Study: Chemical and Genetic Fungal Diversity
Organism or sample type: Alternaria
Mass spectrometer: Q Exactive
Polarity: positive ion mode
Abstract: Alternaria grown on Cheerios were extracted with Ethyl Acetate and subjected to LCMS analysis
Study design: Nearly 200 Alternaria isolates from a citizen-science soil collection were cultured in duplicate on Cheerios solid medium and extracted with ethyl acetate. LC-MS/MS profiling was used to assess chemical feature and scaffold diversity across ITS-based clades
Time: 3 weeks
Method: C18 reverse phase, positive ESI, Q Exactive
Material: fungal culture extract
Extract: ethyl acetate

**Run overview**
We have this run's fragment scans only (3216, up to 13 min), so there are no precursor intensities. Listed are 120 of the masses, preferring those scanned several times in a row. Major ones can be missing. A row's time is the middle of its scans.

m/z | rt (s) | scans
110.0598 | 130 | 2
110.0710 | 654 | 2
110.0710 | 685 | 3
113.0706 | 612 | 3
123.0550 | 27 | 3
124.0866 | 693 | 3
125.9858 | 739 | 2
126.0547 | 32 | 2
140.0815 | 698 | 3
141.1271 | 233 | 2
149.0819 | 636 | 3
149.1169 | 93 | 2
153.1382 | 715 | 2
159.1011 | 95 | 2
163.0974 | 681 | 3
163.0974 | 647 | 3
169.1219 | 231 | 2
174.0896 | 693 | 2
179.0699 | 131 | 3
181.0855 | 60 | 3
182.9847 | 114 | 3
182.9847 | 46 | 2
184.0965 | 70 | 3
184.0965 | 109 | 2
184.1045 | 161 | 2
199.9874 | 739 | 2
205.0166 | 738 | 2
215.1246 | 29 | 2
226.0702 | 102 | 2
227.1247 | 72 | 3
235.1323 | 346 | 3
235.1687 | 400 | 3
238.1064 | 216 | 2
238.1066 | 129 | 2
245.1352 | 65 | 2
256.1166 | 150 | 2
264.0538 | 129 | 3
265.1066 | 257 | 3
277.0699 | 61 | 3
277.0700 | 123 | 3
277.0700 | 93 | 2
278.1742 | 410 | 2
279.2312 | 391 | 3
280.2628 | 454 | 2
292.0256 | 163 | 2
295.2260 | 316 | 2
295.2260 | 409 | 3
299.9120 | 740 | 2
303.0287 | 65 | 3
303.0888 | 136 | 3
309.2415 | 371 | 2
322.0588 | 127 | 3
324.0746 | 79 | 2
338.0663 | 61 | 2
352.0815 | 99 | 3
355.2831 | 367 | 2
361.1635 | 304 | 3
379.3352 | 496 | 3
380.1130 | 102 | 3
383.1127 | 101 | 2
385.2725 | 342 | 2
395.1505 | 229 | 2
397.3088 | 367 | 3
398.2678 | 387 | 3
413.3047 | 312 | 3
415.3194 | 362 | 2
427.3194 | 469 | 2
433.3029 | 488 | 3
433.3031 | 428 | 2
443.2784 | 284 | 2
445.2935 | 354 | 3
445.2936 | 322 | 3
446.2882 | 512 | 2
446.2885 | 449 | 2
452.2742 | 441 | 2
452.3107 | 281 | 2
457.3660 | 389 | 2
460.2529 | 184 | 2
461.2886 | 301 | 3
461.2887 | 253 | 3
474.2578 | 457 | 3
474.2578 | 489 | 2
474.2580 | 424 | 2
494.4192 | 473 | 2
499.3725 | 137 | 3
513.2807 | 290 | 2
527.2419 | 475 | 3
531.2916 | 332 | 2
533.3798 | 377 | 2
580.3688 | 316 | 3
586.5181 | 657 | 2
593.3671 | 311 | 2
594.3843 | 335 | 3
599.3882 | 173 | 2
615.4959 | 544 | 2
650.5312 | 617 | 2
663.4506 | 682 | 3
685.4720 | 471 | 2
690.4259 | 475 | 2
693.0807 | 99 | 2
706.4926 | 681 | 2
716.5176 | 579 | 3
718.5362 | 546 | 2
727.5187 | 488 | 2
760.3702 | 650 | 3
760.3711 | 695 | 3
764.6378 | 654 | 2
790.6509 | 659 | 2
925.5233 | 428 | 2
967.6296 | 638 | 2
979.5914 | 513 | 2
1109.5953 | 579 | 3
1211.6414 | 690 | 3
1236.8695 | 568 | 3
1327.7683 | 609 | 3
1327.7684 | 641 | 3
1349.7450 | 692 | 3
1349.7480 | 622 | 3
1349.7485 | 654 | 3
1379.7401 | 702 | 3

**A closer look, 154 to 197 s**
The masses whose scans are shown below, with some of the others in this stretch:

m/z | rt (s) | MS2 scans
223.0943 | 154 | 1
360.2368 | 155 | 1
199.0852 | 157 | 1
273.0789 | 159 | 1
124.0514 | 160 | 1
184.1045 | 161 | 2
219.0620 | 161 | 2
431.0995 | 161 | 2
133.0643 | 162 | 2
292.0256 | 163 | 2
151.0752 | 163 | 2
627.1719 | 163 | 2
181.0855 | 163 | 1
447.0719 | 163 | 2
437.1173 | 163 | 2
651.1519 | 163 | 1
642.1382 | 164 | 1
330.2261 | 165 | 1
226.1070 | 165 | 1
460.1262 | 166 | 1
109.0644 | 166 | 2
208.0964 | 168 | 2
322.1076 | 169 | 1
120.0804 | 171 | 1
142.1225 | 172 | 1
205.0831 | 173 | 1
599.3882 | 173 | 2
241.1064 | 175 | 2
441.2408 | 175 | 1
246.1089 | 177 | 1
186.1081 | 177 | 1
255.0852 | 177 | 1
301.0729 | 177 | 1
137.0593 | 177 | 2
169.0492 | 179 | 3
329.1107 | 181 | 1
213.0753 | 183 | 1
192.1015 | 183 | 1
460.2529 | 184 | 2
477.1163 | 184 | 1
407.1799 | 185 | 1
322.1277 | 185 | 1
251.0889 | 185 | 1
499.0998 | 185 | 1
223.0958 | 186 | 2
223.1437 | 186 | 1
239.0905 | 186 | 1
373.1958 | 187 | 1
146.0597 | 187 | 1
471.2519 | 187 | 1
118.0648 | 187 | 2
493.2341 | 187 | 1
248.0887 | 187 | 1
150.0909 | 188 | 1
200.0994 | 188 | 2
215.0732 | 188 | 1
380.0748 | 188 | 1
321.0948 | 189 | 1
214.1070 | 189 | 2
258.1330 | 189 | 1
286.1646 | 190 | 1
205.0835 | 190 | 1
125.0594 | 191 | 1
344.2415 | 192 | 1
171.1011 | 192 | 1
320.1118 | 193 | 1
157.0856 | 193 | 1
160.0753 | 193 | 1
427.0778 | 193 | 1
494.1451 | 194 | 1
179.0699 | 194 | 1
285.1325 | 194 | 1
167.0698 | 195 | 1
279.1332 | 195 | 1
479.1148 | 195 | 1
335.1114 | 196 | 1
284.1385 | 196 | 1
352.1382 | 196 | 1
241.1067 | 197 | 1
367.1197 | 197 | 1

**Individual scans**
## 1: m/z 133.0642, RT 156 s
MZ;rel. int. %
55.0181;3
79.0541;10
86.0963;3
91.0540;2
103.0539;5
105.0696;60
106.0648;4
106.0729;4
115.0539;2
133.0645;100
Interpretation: Composition C9H9O+; not identified further. Estimated probability 1.00.
Peak assignments: 55.0181: C3H3O+ (loss of C6H6) | 79.0541: C6H7+ (loss of C3H2O) | 103.0539: C8H7+ (loss of CH2O) | 105.0696: C8H9+ (loss of CO) | 133.0645: C9H9O+ (precursor)

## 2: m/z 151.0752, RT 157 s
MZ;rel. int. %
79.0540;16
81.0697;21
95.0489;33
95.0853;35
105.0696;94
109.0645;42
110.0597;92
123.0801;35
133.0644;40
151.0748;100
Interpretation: Composition C9H11O2+; not identified further. Estimated probability 1.00.
Peak assignments: 79.0540: C6H7+ (loss of C3H4O2) | 81.0697: C6H9+ (loss of C3H2O2) | 95.0489: C6H7O+ (loss of C3H4O) | 95.0853: C7H11+ (loss of C2O2) | 105.0696: C8H9+ (loss of CH2O2) | 109.0645: C7H9O+ (loss of C2H2O) | 123.0801: C8H11O+ (loss of CO) | 133.0644: C9H9O+ (loss of H2O) | 151.0748: C9H11O2+ (precursor)

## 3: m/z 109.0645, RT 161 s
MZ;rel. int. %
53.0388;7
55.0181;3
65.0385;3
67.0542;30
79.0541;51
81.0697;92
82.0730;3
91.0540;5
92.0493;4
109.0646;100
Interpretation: Composition C7H9O+; not identified further. Estimated probability 1.00.
Peak assignments: 53.0388: C4H5+ (loss of C3H4O) | 67.0542: C5H7+ (loss of C2H2O) | 79.0541: C6H7+ (loss of CH2O) | 81.0697: C6H9+ (loss of CO) | 91.0540: C7H7+ (loss of H2O) | 109.0646: C7H9O+ (precursor)

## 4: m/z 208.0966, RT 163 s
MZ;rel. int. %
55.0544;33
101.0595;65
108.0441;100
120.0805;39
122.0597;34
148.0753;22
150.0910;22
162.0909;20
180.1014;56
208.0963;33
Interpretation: Composition C11H14NO3+; not identified further. Estimated probability 0.99.
Peak assignments: 55.0544: C4H7+ | 101.0595: C5H9O2+ | 108.0441: C6H6NO+ | 120.0805: C8H10N+ (loss of C3H4O3) | 122.0597: C7H8NO+ (loss of C4H6O2) | 148.0753: C9H10NO+ (loss of C2H4O2) | 150.0910: C9H12NO+ (loss of C2H2O2) | 162.0909: C10H12NO+ (loss of CH2O2) | 180.1014: C10H14NO2+ (loss of CO) | 208.0963: C11H14NO3+ (precursor)

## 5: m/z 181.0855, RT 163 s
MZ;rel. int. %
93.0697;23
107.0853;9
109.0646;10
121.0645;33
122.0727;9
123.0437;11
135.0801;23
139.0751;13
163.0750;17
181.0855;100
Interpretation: Composition C10H13O3+; not identified further. Estimated probability 1.00.
Peak assignments: 93.0697: C7H9+ (loss of C3H4O3) | 107.0853: C8H11+ (loss of C2H2O3) | 109.0646: C7H9O+ (loss of C3H4O2) | 121.0645: C8H9O+ (loss of C2H4O2) | 122.0727: C8H10O+• | 123.0437: C7H7O2+ (loss of C3H6O) | 135.0801: C9H11O+ (loss of CH2O2) | 139.0751: C8H11O2+ (loss of C2H2O) | 163.0750: C10H11O2+ (loss of H2O) | 181.0855: C10H13O3+ (precursor)

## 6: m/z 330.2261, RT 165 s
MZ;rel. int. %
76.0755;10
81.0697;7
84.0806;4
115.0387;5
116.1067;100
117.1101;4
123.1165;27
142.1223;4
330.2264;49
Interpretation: C17H32NO5+; most likely C17H31NO5 as [M+H]+. No structure assigned. Estimated probability 0.97.
Peak assignments: 76.0755: C3H10NO+ | 81.0697: C6H9+ | 84.0806: C5H10N+ | 115.0387: C5H7O3+ | 116.1067: C6H14NO+ | 123.1165: C9H15+ | 142.1223: C8H16NO+ | 330.2264: C17H32NO5+ (precursor)
Possible structures for C17H31NO5 [M+H]+ (probability): COCCN1C(C)(C)CC(OC(=O)CCCC(=O)O)CC1(C)C (in silico), p=9% | COCCN1C(C)(C)CC(OC(=O)CCC(=O)OC)CC1(C)C (in silico), p=6% | not listed, p=85%

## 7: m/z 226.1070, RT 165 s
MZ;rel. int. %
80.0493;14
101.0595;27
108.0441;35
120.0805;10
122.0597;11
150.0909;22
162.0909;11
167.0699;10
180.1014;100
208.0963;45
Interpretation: C11H16NO4+; most likely C11H15NO4 as [M+H]+. No structure assigned. Estimated probability 0.99.
Peak assignments: 80.0493: C5H6N+ | 101.0595: C5H9O2+ | 108.0441: C6H6NO+ | 120.0805: C8H10N+ | 122.0597: C7H8NO+ | 150.0909: C9H12NO+ (loss of C2H4O3) | 162.0909: C10H12NO+ (loss of CH2O2 + H2O) | 167.0699: C9H11O3+ (loss of C2H5NO) | 180.1014: C10H14NO2+ (loss of CH2O2) | 208.0963: C11H14NO3+ (loss of H2O)
Possible structures for C11H15NO4 [M+H]+ (probability): 5-[2-formyl-5-(hydroxymethyl)pyrrol-1-yl]pentanoic acid, O=Cc1ccc(CO)n1CCCCC(=O)O (in silico), p=11% | not listed, p=89%

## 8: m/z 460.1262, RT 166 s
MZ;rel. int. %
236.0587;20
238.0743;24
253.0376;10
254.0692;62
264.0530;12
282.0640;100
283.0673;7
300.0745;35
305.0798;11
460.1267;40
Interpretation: The ion is best explained as C18H16F2N9O4+.
Peak assignments: 236.0587: C6H8F2N5O3+ | 238.0743: C6H10F2N5O3+ | 254.0692: C6H10F2N5O4+ | 282.0640: C11H5FN9+ | 300.0745: C11H7FN9O+ | 305.0798: C9H11F2N6O4+ | 460.1267: C18H16F2N9O4+ (precursor)

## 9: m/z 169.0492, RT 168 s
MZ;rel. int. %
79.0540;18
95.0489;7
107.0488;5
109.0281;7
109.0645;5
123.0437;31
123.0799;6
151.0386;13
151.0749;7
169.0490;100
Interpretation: Composition C8H9O4+; not identified further. Estimated probability 1.00.
Peak assignments: 79.0540: C6H7+ (loss of C2H2O4) | 95.0489: C6H7O+ (loss of C2H2O3) | 107.0488: C7H7O+ (loss of CH2O3) | 109.0281: C6H5O2+ (loss of C2H4O2) | 123.0437: C7H7O2+ (loss of CH2O2) | 151.0386: C8H7O3+ (loss of H2O) | 169.0490: C8H9O4+ (precursor)

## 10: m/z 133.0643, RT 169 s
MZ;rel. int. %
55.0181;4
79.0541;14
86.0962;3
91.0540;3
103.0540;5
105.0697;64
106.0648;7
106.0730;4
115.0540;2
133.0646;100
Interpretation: Composition C9H9O+; not identified further. Estimated probability 1.00.
Peak assignments: 55.0181: C3H3O+ (loss of C6H6) | 79.0541: C6H7+ (loss of C3H2O) | 91.0540: C7H7+ (loss of C2H2O) | 103.0540: C8H7+ (loss of CH2O) | 105.0697: C8H9+ (loss of CO) | 133.0646: C9H9O+ (precursor)

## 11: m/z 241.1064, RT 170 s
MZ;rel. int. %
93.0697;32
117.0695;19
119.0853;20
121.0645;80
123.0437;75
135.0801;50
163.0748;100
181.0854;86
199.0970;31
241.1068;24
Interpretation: C12H17O5+; most likely C12H16O5 as [M+H]+. No structure assigned. Estimated probability 0.97.
Peak assignments: 93.0697: C7H9+ | 117.0695: C9H9+ | 119.0853: C9H11+ | 121.0645: C8H9O+ | 123.0437: C7H7O2+ | 135.0801: C9H11O+ | 163.0748: C10H11O2+ (loss of C2H6O3) | 181.0854: C10H13O3+ (loss of C2H4O2) | 199.0970: C10H15O4+ (loss of C2H2O) | 241.1068: C12H17O5+ (precursor)

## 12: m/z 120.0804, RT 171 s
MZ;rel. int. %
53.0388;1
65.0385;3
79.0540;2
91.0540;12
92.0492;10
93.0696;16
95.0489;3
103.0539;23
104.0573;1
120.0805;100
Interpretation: Composition C8H10N+; not identified further. Estimated probability 1.00.
Peak assignments: 53.0388: C4H5+ (loss of C4H5N) | 65.0385: C5H5+ (loss of C3H5N) | 79.0540: C6H7+ (loss of C2H3N) | 91.0540: C7H7+ (loss of CH3N) | 92.0492: C6H6N+ (loss of C2H4) | 93.0696: C7H9+ (loss of HCN) | 103.0539: C8H7+ (loss of NH3) | 120.0805: C8H10N+ (precursor)

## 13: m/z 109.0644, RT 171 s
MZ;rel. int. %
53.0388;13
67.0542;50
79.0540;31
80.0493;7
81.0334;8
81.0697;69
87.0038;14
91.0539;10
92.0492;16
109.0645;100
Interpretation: Composition C7H9O+; not identified further. Estimated probability 1.00.
Peak assignments: 53.0388: C4H5+ (loss of C3H4O) | 67.0542: C5H7+ (loss of C2H2O) | 79.0540: C6H7+ (loss of CH2O) | 81.0334: C5H5O+ (loss of C2H4) | 81.0697: C6H9+ (loss of CO) | 91.0539: C7H7+ (loss of H2O) | 109.0645: C7H9O+ (precursor)

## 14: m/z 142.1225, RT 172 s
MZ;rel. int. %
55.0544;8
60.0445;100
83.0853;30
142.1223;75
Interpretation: C8H16NO+; most likely C8H15NO as [M+H]+. No structure assigned. Estimated probability 0.93.
Peak assignments: 55.0544: C4H7+ (loss of C4H9NO) | 60.0445: C2H6NO+ (loss of C6H10) | 83.0853: C6H11+ (loss of C2H5NO) | 142.1223: C8H16NO+ (precursor)
Possible structures for C8H15NO [M+H]+ (probability): N-Cyclohexylacetamide, CC(=O)NC1CCCCC1, p=47% | not listed, p=53%

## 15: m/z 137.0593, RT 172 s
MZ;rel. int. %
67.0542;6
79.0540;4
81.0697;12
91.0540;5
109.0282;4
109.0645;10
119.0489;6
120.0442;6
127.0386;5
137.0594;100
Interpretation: Composition C8H9O2+; not identified further. Estimated probability 1.00.
Peak assignments: 67.0542: C5H7+ (loss of C3H2O2) | 79.0540: C6H7+ (loss of C2H2O2) | 81.0697: C6H9+ (loss of C2O2) | 91.0540: C7H7+ (loss of CH2O2) | 109.0282: C6H5O2+ (loss of C2H4) | 109.0645: C7H9O+ (loss of CO) | 119.0489: C8H7O+ (loss of H2O) | 137.0594: C8H9O2+ (precursor)

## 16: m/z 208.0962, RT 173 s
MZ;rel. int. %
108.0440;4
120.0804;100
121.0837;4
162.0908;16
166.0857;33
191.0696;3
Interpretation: [M+H]+ of N-acetylphenylalanine (C11H13NO3); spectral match. CC(=O)NC(Cc1ccccc1)C(=O)O.
Peak assignments: 120.0804: C8H10N+ phenylalanine immonium | 162.0908: C10H12NO+ (loss of CH2O2) | 166.0857: C9H12NO2+ (loss of C2H2O)

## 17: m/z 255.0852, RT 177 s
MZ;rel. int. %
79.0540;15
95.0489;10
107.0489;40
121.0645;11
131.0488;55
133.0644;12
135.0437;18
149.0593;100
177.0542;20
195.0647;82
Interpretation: C12H15O6+; most likely C12H14O6 as [M+H]+. No structure assigned. Estimated probability 0.92.
Peak assignments: 79.0540: C6H7+ | 95.0489: C6H7O+ | 107.0489: C7H7O+ | 121.0645: C8H9O+ | 131.0488: C9H7O+ | 133.0644: C9H9O+ | 135.0437: C8H7O2+ | 149.0593: C9H9O2+ | 177.0542: C10H9O3+ (loss of C2H6O3) | 195.0647: C10H11O4+ (loss of C2H4O2)

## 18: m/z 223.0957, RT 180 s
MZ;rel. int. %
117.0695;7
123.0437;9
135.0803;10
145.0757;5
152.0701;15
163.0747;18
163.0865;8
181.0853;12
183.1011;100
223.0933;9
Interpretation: C12H15O4+; most likely C12H14O4 as [M+H]+. No structure assigned. Estimated probability 0.85.
Peak assignments: 117.0695: C9H9+ | 123.0437: C7H7O2+ | 135.0803: C9H11O+ (loss of C3H4O3) | 163.0747: C10H11O2+ (loss of C2H4O2) | 181.0853: C10H13O3+ (loss of C2H2O) | 223.0933: C12H15O4+ (precursor)

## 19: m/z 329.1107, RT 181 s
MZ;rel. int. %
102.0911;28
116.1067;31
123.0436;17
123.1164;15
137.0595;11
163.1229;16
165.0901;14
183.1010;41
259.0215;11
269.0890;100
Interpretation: Neutral losses: C2H4O2 to 269.0890. Low-mass fragments fit 163.1229 C10H15N2+, 137.0595 C8H9O2+, 123.1164 C9H15+, 123.0436 C7H7O2+, 116.1067 C6H14NO+, 102.0911 C5H12NO+.

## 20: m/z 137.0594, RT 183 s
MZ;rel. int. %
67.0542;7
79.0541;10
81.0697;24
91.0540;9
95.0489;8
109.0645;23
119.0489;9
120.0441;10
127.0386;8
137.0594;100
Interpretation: Composition C8H9O2+; not identified further. Estimated probability 1.00.
Peak assignments: 67.0542: C5H7+ (loss of C3H2O2) | 79.0541: C6H7+ (loss of C2H2O2) | 81.0697: C6H9+ (loss of C2O2) | 91.0540: C7H7+ (loss of CH2O2) | 95.0489: C6H7O+ (loss of C2H2O) | 109.0645: C7H9O+ (loss of CO) | 119.0489: C8H7O+ (loss of H2O) | 137.0594: C8H9O2+ (precursor)

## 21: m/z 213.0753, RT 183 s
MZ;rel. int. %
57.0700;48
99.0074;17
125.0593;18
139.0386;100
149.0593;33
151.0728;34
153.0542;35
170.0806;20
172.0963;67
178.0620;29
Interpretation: Composition C10H13O5+; not identified further. Estimated probability 1.00.
Peak assignments: 57.0700: C4H9+ | 99.0074: C4H3O3+ | 125.0593: C7H9O2+ (loss of C3H4O3) | 139.0386: C7H7O3+ (loss of C3H6O2) | 149.0593: C9H9O2+ (loss of CH2O2 + H2O) | 153.0542: C8H9O3+ (loss of C2H4O2) | 178.0620: C10H10O3+•

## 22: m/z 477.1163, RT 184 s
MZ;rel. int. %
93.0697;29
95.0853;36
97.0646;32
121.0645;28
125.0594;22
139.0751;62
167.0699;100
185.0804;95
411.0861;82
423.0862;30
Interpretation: Precursor ion composition C26H21O9+; no structure assigned.
Peak assignments: 93.0697: C7H9+ | 95.0853: C7H11+ | 97.0646: C6H9O+ | 121.0645: C8H9O+ | 125.0594: C7H9O2+ | 139.0751: C8H11O2+ | 167.0699: C9H11O3+ | 411.0861: C25H15O6+ | 423.0862: C26H15O6+ (loss of 3 H2O)

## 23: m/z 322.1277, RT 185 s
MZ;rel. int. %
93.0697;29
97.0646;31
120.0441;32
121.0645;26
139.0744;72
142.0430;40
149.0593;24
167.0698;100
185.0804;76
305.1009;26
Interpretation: Composition C16H20NO6+; not identified further. Estimated probability 0.98.
Peak assignments: 93.0697: C7H9+ | 97.0646: C6H9O+ | 121.0645: C8H9O+ | 139.0744: C8H11O2+ | 149.0593: C9H9O2+ | 167.0698: C9H11O3+ | 185.0804: C9H13O4+ | 305.1009: C16H17O6+ (loss of NH3)

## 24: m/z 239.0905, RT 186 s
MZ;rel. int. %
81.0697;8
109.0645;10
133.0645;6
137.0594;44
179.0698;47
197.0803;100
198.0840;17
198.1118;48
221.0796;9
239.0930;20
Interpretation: C12H15O5+; most likely C12H14O5 as [M+H]+. No structure assigned. Estimated probability 0.95.
Peak assignments: 81.0697: C6H9+ | 109.0645: C7H9O+ | 133.0645: C9H9O+ | 137.0594: C8H9O2+ | 179.0698: C10H11O3+ (loss of C2H4O2) | 197.0803: C10H13O4+ (loss of C2H2O) | 221.0796: C12H13O4+ (loss of H2O) | 239.0930: C12H15O5+ (precursor)

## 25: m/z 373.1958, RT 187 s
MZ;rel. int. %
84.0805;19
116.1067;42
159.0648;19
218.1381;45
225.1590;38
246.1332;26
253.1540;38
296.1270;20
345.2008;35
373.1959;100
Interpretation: C17H29N2O7+; most likely C17H28N2O7 as [M+H]+. No structure assigned. Estimated probability 0.82.
Peak assignments: 84.0805: C5H10N+ | 116.1067: C6H14NO+ | 159.0648: C7H11O4+ | 218.1381: C10H20NO4+ | 225.1590: C12H21N2O2+ | 246.1332: C11H20NO5+ | 253.1540: C13H21N2O3+ | 345.2008: C16H29N2O6+ (loss of CO) | 373.1959: C17H29N2O7+ (precursor)

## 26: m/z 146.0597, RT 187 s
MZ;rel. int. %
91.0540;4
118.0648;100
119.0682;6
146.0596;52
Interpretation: Composition C9H8NO+; not identified further. Estimated probability 1.00.
Peak assignments: 118.0648: C8H8N+ (loss of CO) | 146.0596: C9H8NO+ (precursor)

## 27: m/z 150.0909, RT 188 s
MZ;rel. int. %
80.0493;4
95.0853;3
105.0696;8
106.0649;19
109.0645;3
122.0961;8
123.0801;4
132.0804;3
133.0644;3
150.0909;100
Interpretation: Composition C9H12NO+; not identified further. Estimated probability 0.99.
Peak assignments: 80.0493: C5H6N+ (loss of C4H6O) | 95.0853: C7H11+ (loss of C2HNO) | 105.0696: C8H9+ (loss of CH3NO) | 106.0649: C7H8N+ (loss of C2H4O) | 109.0645: C7H9O+ (loss of C2H3N) | 122.0961: C8H12N+ (loss of CO) | 123.0801: C8H11O+ (loss of HCN) | 132.0804: C9H10N+ (loss of H2O) | 133.0644: C9H9O+ (loss of NH3) | 150.0909: C9H12NO+ (precursor)

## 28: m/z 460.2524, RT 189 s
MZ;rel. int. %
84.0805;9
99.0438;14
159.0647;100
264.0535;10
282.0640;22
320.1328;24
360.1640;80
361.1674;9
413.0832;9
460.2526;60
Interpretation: C22H38NO9+; most likely C22H37NO9 as [M+H]+. No structure assigned. Estimated probability 0.78.
Peak assignments: 84.0805: C5H10N+ | 99.0438: C5H7O2+ | 159.0647: C7H11O4+ | 320.1328: C13H22NO8+ | 360.1640: C16H26NO8+ | 460.2526: C22H38NO9+ (precursor)
Possible structures for C22H37NO9 [M+H]+ (probability): COC(=O)CCC(=O)OCCOC(=O)CCC(=O)OCCN1C(C)(C)CC(O)CC1(C)C (in silico), p=18% | not listed, p=82%

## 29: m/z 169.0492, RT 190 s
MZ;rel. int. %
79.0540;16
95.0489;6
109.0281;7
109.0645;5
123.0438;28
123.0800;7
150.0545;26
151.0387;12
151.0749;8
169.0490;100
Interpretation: C8H9O4+; most likely C8H8O4 as [M+H]+. No structure assigned. Estimated probability 0.81.
Peak assignments: 79.0540: C6H7+ (loss of C2H2O4) | 95.0489: C6H7O+ (loss of C2H2O3) | 109.0281: C6H5O2+ (loss of C2H4O2) | 123.0438: C7H7O2+ (loss of CH2O2) | 151.0387: C8H7O3+ (loss of H2O) | 169.0490: C8H9O4+ (precursor)
Possible structures for C8H8O4 [M+H]+ (probability): Norcantharidin, O=C1OC(=O)C2C3CCC(O3)C12, p=10% | 5,7,9-trioxatricyclo[6.3.0.02,6]undec-10-en-4-one, O=C1CC2C(O1)OC1OC=CC12, p=4% | not listed, p=86%

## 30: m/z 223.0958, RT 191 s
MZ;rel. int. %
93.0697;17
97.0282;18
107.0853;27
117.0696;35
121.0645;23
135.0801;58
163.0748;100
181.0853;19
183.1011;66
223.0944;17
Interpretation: Composition C12H15O4+; not identified further. Estimated probability 1.00.
Peak assignments: 93.0697: C7H9+ | 97.0282: C5H5O2+ | 107.0853: C8H11+ | 117.0696: C9H9+ | 121.0645: C8H9O+ | 135.0801: C9H11O+ (loss of C3H4O3) | 163.0748: C10H11O2+ (loss of C2H4O2) | 181.0853: C10H13O3+ (loss of C2H2O) | 223.0944: C12H15O4+ (precursor)

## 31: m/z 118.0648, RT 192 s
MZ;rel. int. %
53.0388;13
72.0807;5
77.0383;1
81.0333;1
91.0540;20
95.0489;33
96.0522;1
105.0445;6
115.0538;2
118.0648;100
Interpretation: Composition C8H8N+; not identified further.

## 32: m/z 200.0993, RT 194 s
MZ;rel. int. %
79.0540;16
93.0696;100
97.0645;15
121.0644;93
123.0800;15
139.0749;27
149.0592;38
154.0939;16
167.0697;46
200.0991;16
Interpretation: C10H15O4+; most likely C10H14O4 as [M+H]+. No structure assigned. The selected precursor is its M+1 isotope peak. Estimated probability 0.87.

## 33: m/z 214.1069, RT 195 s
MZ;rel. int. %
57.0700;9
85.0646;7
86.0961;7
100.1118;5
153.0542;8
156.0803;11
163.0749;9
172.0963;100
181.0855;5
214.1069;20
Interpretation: Composition C10H16NO4+; not identified further. Estimated probability 1.00.
Peak assignments: 57.0700: C4H9+ | 85.0646: C5H9O+ | 86.0961: C5H12N+ | 100.1118: C6H14N+ | 153.0542: C8H9O3+ (loss of C2H7NO) | 172.0963: C8H14NO3+ (loss of C2H2O) | 214.1069: C10H16NO4+ (precursor)

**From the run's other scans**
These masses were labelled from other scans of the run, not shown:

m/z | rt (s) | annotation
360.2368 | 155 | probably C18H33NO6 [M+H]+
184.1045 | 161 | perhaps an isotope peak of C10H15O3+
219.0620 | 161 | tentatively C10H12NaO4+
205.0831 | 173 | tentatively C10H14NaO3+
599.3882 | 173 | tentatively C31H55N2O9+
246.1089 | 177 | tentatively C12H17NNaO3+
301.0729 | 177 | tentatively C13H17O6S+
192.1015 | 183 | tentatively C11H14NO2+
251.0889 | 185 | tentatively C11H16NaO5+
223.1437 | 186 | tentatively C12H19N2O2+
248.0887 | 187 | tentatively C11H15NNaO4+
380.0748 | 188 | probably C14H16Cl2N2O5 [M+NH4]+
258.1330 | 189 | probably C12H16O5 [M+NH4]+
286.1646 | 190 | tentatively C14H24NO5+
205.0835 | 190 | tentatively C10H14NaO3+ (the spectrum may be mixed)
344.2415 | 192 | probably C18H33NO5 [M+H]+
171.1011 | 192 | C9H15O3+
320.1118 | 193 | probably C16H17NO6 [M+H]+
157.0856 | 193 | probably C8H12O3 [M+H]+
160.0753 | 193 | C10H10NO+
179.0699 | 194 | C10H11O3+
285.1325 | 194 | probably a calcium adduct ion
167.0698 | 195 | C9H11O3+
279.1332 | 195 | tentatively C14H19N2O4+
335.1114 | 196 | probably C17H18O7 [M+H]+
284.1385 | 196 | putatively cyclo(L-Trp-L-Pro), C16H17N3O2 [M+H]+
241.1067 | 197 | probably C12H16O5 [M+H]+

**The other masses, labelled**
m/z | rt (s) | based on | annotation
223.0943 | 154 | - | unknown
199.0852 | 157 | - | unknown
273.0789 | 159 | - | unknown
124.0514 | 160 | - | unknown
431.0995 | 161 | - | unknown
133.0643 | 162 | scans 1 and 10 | C9H9O+
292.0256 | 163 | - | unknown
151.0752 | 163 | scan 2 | C9H11O2+
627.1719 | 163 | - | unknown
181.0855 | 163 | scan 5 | C10H13O3+
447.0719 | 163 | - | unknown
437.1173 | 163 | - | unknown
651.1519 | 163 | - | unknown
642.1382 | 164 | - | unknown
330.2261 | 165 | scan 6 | probably C17H31NO5 [M+H]+
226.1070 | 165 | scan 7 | probably C11H15NO4 [M+H]+
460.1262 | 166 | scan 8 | C18H16F2N9O4+
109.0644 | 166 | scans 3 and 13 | C7H9O+
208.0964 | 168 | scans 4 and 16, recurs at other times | putatively N-acetylphenylalanine, C11H13NO3 [M+H]+ (perhaps background, or a peak's tail)
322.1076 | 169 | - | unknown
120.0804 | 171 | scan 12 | C8H10N+
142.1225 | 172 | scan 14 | probably C8H15NO [M+H]+
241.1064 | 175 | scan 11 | probably C12H16O5 [M+H]+
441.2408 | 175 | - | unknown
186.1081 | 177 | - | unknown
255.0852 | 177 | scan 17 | probably C12H14O6 [M+H]+
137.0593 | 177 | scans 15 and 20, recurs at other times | C8H9O2+ (perhaps background, or a peak's tail)
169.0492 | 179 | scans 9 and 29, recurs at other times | probably C8H8O4 [M+H]+ (perhaps background, or a peak's tail)
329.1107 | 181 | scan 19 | unknown
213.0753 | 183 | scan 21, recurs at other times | C10H13O5+ (perhaps background, or a peak's tail)
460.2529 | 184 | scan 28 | probably C22H37NO9 [M+H]+
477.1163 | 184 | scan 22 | C26H21O9+
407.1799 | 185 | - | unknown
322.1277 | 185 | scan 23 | C16H20NO6+
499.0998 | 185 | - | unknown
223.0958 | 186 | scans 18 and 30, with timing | probably [M+H-H2O]+ of the molecule that gives 258.1330 (C12H16O5)
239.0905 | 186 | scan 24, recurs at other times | probably C12H14O5 [M+H]+ (perhaps background, or a peak's tail)
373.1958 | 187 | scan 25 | probably C17H28N2O7 [M+H]+
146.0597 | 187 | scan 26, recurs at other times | C9H8NO+ (perhaps background, or a peak's tail)
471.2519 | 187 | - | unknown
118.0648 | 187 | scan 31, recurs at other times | probably C8H8N+ (perhaps background, or a peak's tail)
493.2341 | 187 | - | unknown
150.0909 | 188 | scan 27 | C9H12NO+
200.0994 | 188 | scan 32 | perhaps an isotope peak of C10H15O4+
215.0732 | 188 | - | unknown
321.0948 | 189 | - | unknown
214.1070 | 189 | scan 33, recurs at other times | C10H16NO4+ (perhaps background, or a peak's tail)
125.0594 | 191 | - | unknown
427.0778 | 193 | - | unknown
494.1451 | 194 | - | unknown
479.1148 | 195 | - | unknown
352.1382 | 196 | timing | probably [M+NH4]+ of the molecule that gives 335.1114 (C17H18O7)
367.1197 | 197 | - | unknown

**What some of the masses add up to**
- At 189 s, 2 masses probably come from one molecule, C12H16O5: 258.1330 [M+NH4]+ and 223.0958 [M+H-H2O]+.
- At 196 s, 2 masses probably come from one molecule, C17H18O7: 335.1114 [M+H]+ and 352.1382 [M+NH4]+.